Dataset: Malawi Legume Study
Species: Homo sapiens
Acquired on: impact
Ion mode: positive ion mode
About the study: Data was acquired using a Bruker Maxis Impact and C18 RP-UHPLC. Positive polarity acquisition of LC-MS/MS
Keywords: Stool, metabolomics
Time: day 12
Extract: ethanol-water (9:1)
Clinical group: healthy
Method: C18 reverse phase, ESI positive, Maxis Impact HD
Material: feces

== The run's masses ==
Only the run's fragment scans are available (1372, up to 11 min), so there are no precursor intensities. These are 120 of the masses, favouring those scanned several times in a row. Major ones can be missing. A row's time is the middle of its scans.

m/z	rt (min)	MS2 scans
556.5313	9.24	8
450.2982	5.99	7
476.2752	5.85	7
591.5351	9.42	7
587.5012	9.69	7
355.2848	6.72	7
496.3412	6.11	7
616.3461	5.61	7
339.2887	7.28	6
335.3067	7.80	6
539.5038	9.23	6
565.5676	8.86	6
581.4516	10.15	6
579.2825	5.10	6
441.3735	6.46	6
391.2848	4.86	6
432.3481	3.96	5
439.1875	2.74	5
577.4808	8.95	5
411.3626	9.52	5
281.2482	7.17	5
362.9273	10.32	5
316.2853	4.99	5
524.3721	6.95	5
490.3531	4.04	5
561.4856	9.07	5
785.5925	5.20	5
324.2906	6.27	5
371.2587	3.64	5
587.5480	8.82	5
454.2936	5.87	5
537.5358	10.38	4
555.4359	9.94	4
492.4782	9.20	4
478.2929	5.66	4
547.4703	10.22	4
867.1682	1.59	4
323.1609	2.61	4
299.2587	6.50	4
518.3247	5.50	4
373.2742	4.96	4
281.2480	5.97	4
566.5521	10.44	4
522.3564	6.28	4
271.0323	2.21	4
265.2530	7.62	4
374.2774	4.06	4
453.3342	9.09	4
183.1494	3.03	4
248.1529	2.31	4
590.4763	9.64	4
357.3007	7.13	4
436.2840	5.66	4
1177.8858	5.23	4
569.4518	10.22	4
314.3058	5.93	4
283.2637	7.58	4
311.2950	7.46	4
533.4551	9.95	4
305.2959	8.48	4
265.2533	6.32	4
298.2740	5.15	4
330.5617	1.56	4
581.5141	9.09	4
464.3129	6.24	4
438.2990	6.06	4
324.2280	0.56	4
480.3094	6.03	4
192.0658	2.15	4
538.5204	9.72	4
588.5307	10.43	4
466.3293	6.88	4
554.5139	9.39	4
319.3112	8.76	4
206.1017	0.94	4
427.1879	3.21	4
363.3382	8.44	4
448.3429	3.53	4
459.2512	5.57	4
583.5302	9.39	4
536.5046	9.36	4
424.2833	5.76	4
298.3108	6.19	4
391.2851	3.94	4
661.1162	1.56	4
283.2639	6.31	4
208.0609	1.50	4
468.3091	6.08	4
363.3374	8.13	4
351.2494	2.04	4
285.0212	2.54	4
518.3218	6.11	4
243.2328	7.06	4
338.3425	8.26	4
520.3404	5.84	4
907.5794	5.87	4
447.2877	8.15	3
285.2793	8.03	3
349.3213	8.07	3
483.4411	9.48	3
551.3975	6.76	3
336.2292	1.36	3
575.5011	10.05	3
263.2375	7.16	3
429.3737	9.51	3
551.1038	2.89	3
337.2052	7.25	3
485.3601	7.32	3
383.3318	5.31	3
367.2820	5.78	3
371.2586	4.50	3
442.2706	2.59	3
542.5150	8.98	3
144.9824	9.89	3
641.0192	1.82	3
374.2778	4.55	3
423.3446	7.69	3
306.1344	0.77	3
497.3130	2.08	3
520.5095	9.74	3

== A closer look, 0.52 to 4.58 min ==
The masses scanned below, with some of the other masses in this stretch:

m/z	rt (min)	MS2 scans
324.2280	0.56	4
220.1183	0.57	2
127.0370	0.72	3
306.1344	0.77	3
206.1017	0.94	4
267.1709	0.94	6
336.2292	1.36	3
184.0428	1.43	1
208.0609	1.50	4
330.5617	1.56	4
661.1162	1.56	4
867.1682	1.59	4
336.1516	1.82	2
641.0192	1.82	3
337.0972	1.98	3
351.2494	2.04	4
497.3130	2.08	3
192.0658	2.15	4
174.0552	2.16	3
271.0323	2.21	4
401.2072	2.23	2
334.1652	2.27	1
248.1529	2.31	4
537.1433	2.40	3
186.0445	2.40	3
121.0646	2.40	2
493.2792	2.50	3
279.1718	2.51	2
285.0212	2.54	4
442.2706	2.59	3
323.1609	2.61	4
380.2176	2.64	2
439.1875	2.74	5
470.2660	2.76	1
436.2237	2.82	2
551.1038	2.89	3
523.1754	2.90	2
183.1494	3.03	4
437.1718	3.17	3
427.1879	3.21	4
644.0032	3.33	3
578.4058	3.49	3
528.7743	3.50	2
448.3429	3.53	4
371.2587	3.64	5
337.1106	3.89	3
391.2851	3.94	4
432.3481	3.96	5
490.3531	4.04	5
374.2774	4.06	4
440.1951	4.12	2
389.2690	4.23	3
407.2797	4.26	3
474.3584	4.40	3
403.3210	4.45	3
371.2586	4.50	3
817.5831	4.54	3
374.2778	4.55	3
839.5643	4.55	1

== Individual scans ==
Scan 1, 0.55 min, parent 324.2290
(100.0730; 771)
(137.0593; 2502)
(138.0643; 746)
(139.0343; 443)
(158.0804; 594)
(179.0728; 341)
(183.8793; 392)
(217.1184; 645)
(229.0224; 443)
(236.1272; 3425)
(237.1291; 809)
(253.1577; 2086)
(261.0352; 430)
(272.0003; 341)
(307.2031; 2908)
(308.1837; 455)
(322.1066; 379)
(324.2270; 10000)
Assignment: Ion formula probably C17H30N3O3+.

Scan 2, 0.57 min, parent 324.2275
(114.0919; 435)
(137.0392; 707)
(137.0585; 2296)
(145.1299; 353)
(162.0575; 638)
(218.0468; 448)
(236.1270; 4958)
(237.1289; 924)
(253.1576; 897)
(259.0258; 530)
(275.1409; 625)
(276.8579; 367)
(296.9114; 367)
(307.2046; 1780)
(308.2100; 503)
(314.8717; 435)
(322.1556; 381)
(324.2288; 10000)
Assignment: C17H30N3O3+; most likely C17H29N3O3 as [M+H]+. No structure assigned. This scan alone may not settle the call. (p = 0.85).
Candidates for C17H29N3O3 [M+H]+, with the chance of each:
COc1cc(CCC(=O)NCCCNCCCCN)ccc1O (in silico) (6%)
COc1ccc(CCC(=O)NCCCNCCCCN)cc1O (in silico) (3%)
COc1cc(CCC(=O)NCCCCNCCCN)ccc1O (in silico) (3%)
not listed (88%)
Peak formulas, by exact mass:
m/z 114.0919 C6H12NO+
m/z 236.1270 C13H18NO3+ (loss of C4H12N2)
m/z 324.2288 precursor

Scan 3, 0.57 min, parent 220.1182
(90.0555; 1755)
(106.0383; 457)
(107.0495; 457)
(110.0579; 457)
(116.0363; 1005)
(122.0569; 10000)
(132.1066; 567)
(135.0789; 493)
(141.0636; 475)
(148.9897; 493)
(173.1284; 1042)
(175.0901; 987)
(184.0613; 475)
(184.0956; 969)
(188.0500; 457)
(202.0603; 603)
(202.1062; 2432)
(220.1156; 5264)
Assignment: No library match. Formula candidates: C9H18NO5+, score 0.84. If right, neutral C9H17NO5, [M+H]+. Assuming C9H18NO5+: fragments: 202.1062 C9H16NO4+, 184.0956 C9H14NO3+, 107.0495 C7H7O+, 90.0555 C3H8NO2+. Losses from the precursor: H2O to 202.1062.

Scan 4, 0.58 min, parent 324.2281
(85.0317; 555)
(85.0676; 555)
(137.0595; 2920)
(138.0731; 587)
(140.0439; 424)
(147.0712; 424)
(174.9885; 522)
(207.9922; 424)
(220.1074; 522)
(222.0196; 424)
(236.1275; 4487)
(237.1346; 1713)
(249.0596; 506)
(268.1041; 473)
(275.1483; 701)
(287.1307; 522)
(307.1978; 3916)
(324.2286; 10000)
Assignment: Ion formula probably C17H30N3O3+. (p = 0.55).
Peak formulas, by exact mass:
m/z 137.0595 C8H9O2+
m/z 236.1275 C13H18NO3+ (loss of C4H12N2)
m/z 237.1346 C13H19NO3+•
m/z 324.2286 precursor

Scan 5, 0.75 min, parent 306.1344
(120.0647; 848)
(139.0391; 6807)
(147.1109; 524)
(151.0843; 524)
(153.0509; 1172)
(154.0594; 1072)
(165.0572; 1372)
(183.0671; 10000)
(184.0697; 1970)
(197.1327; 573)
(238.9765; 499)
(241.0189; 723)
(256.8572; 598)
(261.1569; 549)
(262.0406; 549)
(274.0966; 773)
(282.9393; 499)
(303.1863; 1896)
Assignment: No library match. Formula candidates: C16H20NO5+, score 0.69. Assuming C16H20NO5+: assigned ions: 197.1327 C15H17+, 139.0391 C7H7O3+, 120.0647 C4H10NO3+.

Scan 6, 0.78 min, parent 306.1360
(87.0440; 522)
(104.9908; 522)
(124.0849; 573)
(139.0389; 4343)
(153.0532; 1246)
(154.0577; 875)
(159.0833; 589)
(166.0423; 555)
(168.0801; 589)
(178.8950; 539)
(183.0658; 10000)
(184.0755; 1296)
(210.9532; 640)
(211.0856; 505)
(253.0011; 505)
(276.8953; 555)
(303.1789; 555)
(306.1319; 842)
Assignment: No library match. No confident formula. Fragments with one fitting formula: 87.0440 C4H7O2+.

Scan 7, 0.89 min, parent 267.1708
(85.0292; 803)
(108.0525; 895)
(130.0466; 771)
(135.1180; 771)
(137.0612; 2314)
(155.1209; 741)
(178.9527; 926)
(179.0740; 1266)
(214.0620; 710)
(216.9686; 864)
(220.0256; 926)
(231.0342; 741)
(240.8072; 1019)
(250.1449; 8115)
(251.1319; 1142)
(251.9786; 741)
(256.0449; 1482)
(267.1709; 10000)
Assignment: Ion formula probably C14H23N2O3+. This scan alone may not settle the call.

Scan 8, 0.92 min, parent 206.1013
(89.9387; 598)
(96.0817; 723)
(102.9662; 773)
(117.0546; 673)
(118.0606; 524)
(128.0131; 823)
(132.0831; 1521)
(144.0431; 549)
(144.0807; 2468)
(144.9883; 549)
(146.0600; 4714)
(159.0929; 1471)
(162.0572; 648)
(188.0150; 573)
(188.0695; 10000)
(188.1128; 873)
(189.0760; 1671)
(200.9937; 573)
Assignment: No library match. No confident formula. Fragments with one fitting formula: 144.0807 C10H10N+, 117.0546 C5H9O3+.

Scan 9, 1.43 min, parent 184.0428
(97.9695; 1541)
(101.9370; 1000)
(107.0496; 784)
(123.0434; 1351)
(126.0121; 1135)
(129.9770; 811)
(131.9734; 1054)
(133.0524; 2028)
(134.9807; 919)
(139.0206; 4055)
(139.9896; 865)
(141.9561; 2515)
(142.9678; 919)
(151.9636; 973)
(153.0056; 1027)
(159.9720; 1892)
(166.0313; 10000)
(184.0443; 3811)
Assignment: C8H10NO2S+; most likely C8H9NO2S as [M+H]+. No structure assigned. This scan alone may not settle the call. (p = 0.85).
Peak formulas, by exact mass:
m/z 97.9695 C3NOS+ (loss of C5H10O)
m/z 107.0496 C7H7O+ (loss of CH3NOS)
m/z 123.0434 C7H7O2+ (loss of CH3NS)
m/z 133.0524 C8H7NO+•
m/z 139.0206 C7H7OS+ (loss of CH3NO)
m/z 166.0313 C8H8NOS+ (loss of H2O)
m/z 184.0443 precursor

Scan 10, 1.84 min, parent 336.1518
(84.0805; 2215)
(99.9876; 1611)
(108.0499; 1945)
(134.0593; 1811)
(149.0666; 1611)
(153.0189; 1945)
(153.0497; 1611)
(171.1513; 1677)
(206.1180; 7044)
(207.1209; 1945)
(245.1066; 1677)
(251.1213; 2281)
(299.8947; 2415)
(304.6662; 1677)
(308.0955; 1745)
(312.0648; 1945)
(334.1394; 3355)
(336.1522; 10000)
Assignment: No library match. No confident formula. Fragments with one fitting formula: 84.0805 C5H10N+.

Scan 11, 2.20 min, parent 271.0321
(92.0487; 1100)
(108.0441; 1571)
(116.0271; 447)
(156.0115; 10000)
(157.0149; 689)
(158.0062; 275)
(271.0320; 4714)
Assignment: Neutral formula C9H10N4O2S2 ([M+H]+); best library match sulfamethizole, SMILES n1nc(C)sc1NS(=O)(=O)c1ccc(N)cc1.
Peak formulas, by exact mass:
m/z 92.0487 C6H6N+
m/z 108.0441 C6H6NO+
m/z 116.0271 C3H6N3S+
m/z 156.0115 C6H6NO2S+
m/z 271.0320 precursor

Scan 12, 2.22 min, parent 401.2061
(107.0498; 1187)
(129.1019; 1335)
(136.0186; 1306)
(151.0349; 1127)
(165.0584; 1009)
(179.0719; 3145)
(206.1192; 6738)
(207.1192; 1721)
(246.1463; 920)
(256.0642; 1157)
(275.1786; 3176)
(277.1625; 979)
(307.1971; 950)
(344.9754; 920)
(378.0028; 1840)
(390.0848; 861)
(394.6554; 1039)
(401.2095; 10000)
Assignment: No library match. No confident formula. Fragments with one fitting formula: 129.1019 C6H13N2O+.

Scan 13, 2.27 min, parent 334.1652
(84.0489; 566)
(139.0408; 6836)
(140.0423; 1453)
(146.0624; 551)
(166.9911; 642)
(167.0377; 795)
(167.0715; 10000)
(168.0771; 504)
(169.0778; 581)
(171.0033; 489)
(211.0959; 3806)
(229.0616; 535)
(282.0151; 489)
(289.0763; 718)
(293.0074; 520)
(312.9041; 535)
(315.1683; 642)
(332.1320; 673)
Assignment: Ion formula probably C18H24NO5+.

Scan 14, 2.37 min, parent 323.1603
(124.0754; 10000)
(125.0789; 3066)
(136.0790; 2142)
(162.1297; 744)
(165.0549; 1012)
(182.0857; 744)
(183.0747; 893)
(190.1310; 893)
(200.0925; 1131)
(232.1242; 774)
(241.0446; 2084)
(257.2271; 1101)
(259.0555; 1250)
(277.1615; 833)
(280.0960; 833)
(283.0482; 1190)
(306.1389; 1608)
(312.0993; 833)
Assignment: Ion formula probably C16H23N2O5+.

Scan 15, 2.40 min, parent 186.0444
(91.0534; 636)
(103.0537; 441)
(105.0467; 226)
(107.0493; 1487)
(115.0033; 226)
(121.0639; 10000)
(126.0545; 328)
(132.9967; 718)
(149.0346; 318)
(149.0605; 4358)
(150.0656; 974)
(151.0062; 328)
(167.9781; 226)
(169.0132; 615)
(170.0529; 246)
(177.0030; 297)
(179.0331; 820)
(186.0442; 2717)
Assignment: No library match. No confident formula. Fragments with one fitting formula: 107.0493 C7H7O+.

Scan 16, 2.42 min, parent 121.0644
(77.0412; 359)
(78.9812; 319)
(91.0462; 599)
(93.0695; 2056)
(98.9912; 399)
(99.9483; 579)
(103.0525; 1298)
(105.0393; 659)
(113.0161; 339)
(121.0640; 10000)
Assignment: The ion is C8H9O+. This scan alone may not settle the call.

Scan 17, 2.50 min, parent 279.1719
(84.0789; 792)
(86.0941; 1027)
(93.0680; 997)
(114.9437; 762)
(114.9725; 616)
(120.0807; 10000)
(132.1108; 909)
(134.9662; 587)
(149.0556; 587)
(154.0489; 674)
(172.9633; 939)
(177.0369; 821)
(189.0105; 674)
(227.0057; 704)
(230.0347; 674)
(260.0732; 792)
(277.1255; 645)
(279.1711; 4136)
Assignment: C15H23N2O3+; most likely C15H22N2O3 as [M+H]+. No structure assigned. (p = 0.89). Class: Carboxylic acids and derivatives. This scan alone may not settle the call.
Peak formulas, by exact mass:
m/z 120.0807 C8H10N+
m/z 154.0489 C7H8NO3+
m/z 279.1711 precursor

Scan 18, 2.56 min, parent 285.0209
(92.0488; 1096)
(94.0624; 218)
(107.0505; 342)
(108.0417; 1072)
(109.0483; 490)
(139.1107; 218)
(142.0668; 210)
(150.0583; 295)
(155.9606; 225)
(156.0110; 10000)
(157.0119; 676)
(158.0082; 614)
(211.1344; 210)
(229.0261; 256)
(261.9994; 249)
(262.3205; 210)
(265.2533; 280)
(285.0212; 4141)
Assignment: Tentatively Sulfachloropyridazine, Nc1ccc(S(=O)(=O)Nc2ccc(Cl)nn2)cc1 (C10H9ClN4O2S, [M+H]+). (p = 0.54). Class: Benzene and substituted derivatives. This scan alone may not settle the call.
Candidates for C10H9ClN4O2S [M+H]+, with the chance of each:
Sulfachloropyridazine, Nc1ccc(S(=O)(=O)Nc2ccc(Cl)nn2)cc1 (54%)
Sulfaclozine, Nc1ccc(S(=O)(=O)Nc2cncc(Cl)n2)cc1 (33%)
sulfachlorpyrazine, Nc1ccc(S(=O)(=O)Nc2cnc(Cl)cn2)cc1 (3%)
not listed (10%)
Peak formulas, by exact mass:
m/z 92.0488 C6H6N+
m/z 156.0110 C6H6NO2S+
m/z 285.0212 precursor

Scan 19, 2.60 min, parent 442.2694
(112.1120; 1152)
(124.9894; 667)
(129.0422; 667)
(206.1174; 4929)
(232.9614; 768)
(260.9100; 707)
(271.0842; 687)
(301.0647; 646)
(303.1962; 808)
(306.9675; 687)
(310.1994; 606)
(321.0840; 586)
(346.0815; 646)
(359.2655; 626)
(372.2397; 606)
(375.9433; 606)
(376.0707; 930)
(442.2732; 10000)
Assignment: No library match. No confident formula. Fragments with one fitting formula: 112.1120 C7H14N+.

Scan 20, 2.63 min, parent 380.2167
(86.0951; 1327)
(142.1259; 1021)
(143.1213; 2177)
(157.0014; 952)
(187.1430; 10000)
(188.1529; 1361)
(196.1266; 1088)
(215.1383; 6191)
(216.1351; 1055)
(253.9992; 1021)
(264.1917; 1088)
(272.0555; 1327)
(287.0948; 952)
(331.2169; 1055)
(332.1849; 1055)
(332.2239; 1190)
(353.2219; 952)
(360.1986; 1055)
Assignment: C19H30N3O5+; most likely C19H29N3O5 as [M+H]+. No structure assigned. This scan alone may not settle the call. (p = 0.77).
Candidates for C19H29N3O5 [M+H]+, with the chance of each:
Thr-Ile-Phe, CCC(C)C(NC(=O)C(N)C(C)O)C(=O)NC(Cc1ccccc1)C(=O)O (14%)
Thr-Leu-Phe, CC(C)CC(NC(=O)C(N)C(C)O)C(=O)NC(Cc1ccccc1)C(=O)O (6%)
Ile-Thr-Phe, CCC(C)C(N)C(=O)NC(C(=O)NC(Cc1ccccc1)C(=O)O)C(C)O (3%)
not listed (77%)
Peak formulas, by exact mass:
m/z 187.1430 C9H19N2O2+
m/z 215.1383 C10H19N2O3+
m/z 264.1917 C11H26N3O4+

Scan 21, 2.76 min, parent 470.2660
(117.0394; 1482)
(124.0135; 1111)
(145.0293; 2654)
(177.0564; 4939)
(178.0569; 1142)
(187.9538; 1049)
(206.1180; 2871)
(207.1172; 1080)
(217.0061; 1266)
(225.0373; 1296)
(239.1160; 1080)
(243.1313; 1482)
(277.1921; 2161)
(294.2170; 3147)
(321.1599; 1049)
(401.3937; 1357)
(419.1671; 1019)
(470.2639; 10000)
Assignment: Ion formula probably C26H36N3O5+.

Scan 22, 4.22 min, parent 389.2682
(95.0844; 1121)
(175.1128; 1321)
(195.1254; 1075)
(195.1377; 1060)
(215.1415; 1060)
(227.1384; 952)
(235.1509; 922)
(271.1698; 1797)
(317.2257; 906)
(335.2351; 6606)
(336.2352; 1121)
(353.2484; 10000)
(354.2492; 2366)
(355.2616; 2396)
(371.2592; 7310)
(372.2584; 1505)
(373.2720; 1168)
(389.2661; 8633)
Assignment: The ion is C24H37O4+. (p = 0.99).
Candidates, with the chance of each:
3,12-Diketocholanic acid, CC(CCC(=O)O)C1CCC2C3CCC4CC(=O)CCC4(C)C3CC(=O)C12C as [M+H]+ (25%)
7-Ketodeoxycholic acid, CC(CCC(=O)O)C1CCC2C3C(=O)CC4CC(O)CCC4(C)C3CC(O)C12C as [M+H-H2O]+ (6%)
7alpha-hydroxy-3-oxochol-4-en-24-oate, CC(CCC(=O)O)C1CCC2C3C(O)CC4=CC(=O)CCC4(C)C3CCC12C as [M+H]+ (5%)
not listed (64%)
Peak formulas, by exact mass:
m/z 195.1377 C12H19O2+
m/z 271.1698 C18H23O2+
m/z 317.2257 C24H29+
m/z 335.2351 C24H31O+ (loss of 3 H2O)
m/z 353.2484 C24H33O2+ (loss of 2 H2O)
m/z 371.2592 C24H35O3+ (loss of H2O)
m/z 389.2661 precursor

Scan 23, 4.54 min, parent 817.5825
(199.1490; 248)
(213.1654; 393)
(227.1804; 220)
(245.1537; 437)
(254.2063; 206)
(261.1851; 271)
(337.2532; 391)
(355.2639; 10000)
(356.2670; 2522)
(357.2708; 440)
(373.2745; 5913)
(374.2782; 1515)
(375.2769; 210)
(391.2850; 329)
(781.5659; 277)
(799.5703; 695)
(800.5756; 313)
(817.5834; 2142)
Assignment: The ion is C48H81O10+. (p = 1.00). Class: Steroids and steroid derivatives.
Peak formulas, by exact mass:
m/z 245.1537 C16H21O2+
m/z 355.2639 C24H35O2+
m/z 373.2745 C24H37O3+
m/z 799.5703 C48H79O9+ (loss of H2O)
m/z 817.5834 precursor

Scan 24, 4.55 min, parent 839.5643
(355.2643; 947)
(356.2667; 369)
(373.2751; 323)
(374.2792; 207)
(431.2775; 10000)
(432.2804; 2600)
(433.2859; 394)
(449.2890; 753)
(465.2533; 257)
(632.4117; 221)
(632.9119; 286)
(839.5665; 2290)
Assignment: The ion is C48H80NaO10+. (p = 1.00). Class: Steroids and steroid derivatives.
Peak formulas, by exact mass:
m/z 449.2890 C26H41O6+
m/z 839.5665 precursor

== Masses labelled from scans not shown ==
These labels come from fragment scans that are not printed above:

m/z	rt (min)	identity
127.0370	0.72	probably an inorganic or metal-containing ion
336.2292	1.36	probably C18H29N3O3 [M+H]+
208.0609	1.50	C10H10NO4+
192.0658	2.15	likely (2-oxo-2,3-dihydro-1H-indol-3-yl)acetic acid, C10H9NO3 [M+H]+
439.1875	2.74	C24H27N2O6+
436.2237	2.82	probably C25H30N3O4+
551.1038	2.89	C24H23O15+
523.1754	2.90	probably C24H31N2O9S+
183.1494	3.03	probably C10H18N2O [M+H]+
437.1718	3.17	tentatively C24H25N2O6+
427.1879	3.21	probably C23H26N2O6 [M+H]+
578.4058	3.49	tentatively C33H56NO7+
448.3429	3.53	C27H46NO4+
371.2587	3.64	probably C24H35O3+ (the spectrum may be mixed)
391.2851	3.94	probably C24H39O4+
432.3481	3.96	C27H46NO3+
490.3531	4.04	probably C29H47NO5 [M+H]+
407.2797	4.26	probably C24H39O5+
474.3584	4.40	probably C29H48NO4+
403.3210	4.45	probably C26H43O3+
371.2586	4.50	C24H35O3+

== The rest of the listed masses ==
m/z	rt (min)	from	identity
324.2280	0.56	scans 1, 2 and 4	probably C17H29N3O3 [M+H]+
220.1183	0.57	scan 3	unassigned
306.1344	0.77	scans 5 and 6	unassigned
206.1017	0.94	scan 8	unassigned
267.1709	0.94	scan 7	tentatively C14H23N2O3+
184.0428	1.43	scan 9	probably C8H9NO2S [M+H]+
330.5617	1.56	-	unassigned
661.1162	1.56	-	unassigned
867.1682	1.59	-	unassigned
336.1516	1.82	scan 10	unassigned
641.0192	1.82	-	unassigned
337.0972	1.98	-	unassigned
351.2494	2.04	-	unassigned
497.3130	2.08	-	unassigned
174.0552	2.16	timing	probably [M+H-H2O]+ of the molecule that gives 192.0658 (likely (2-oxo-2,3-dihydro-1H-indol-3-yl)acetic acid)
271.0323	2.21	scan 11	putatively sulfamethizole, C9H10N4O2S2 [M+H]+, often an added standard
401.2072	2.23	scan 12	unassigned
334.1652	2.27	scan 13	tentatively C18H24NO5+
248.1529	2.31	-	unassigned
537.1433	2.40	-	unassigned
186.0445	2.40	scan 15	unassigned
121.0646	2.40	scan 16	probably C8H9O+
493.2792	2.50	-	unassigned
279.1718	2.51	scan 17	probably C15H22N2O3 [M+H]+
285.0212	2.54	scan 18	tentatively Sulfachloropyridazine, C10H9ClN4O2S [M+H]+, often an added standard
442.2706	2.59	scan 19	unassigned
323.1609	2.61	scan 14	tentatively C16H23N2O5+
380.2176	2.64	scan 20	probably C19H29N3O5 [M+H]+
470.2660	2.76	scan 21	tentatively C26H36N3O5+
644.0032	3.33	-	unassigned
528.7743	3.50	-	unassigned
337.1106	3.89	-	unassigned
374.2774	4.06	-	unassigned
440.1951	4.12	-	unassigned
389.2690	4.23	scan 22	C24H37O4+
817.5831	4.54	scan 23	C48H81O10+
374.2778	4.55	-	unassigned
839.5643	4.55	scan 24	C48H80NaO10+

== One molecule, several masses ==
- At 2.15 min, 2 masses probably come from one molecule, likely (2-oxo-2,3-dihydro-1H-indol-3-yl)acetic acid (C10H9NO3): 192.0658 [M+H]+ and 174.0552 [M+H-H2O]+.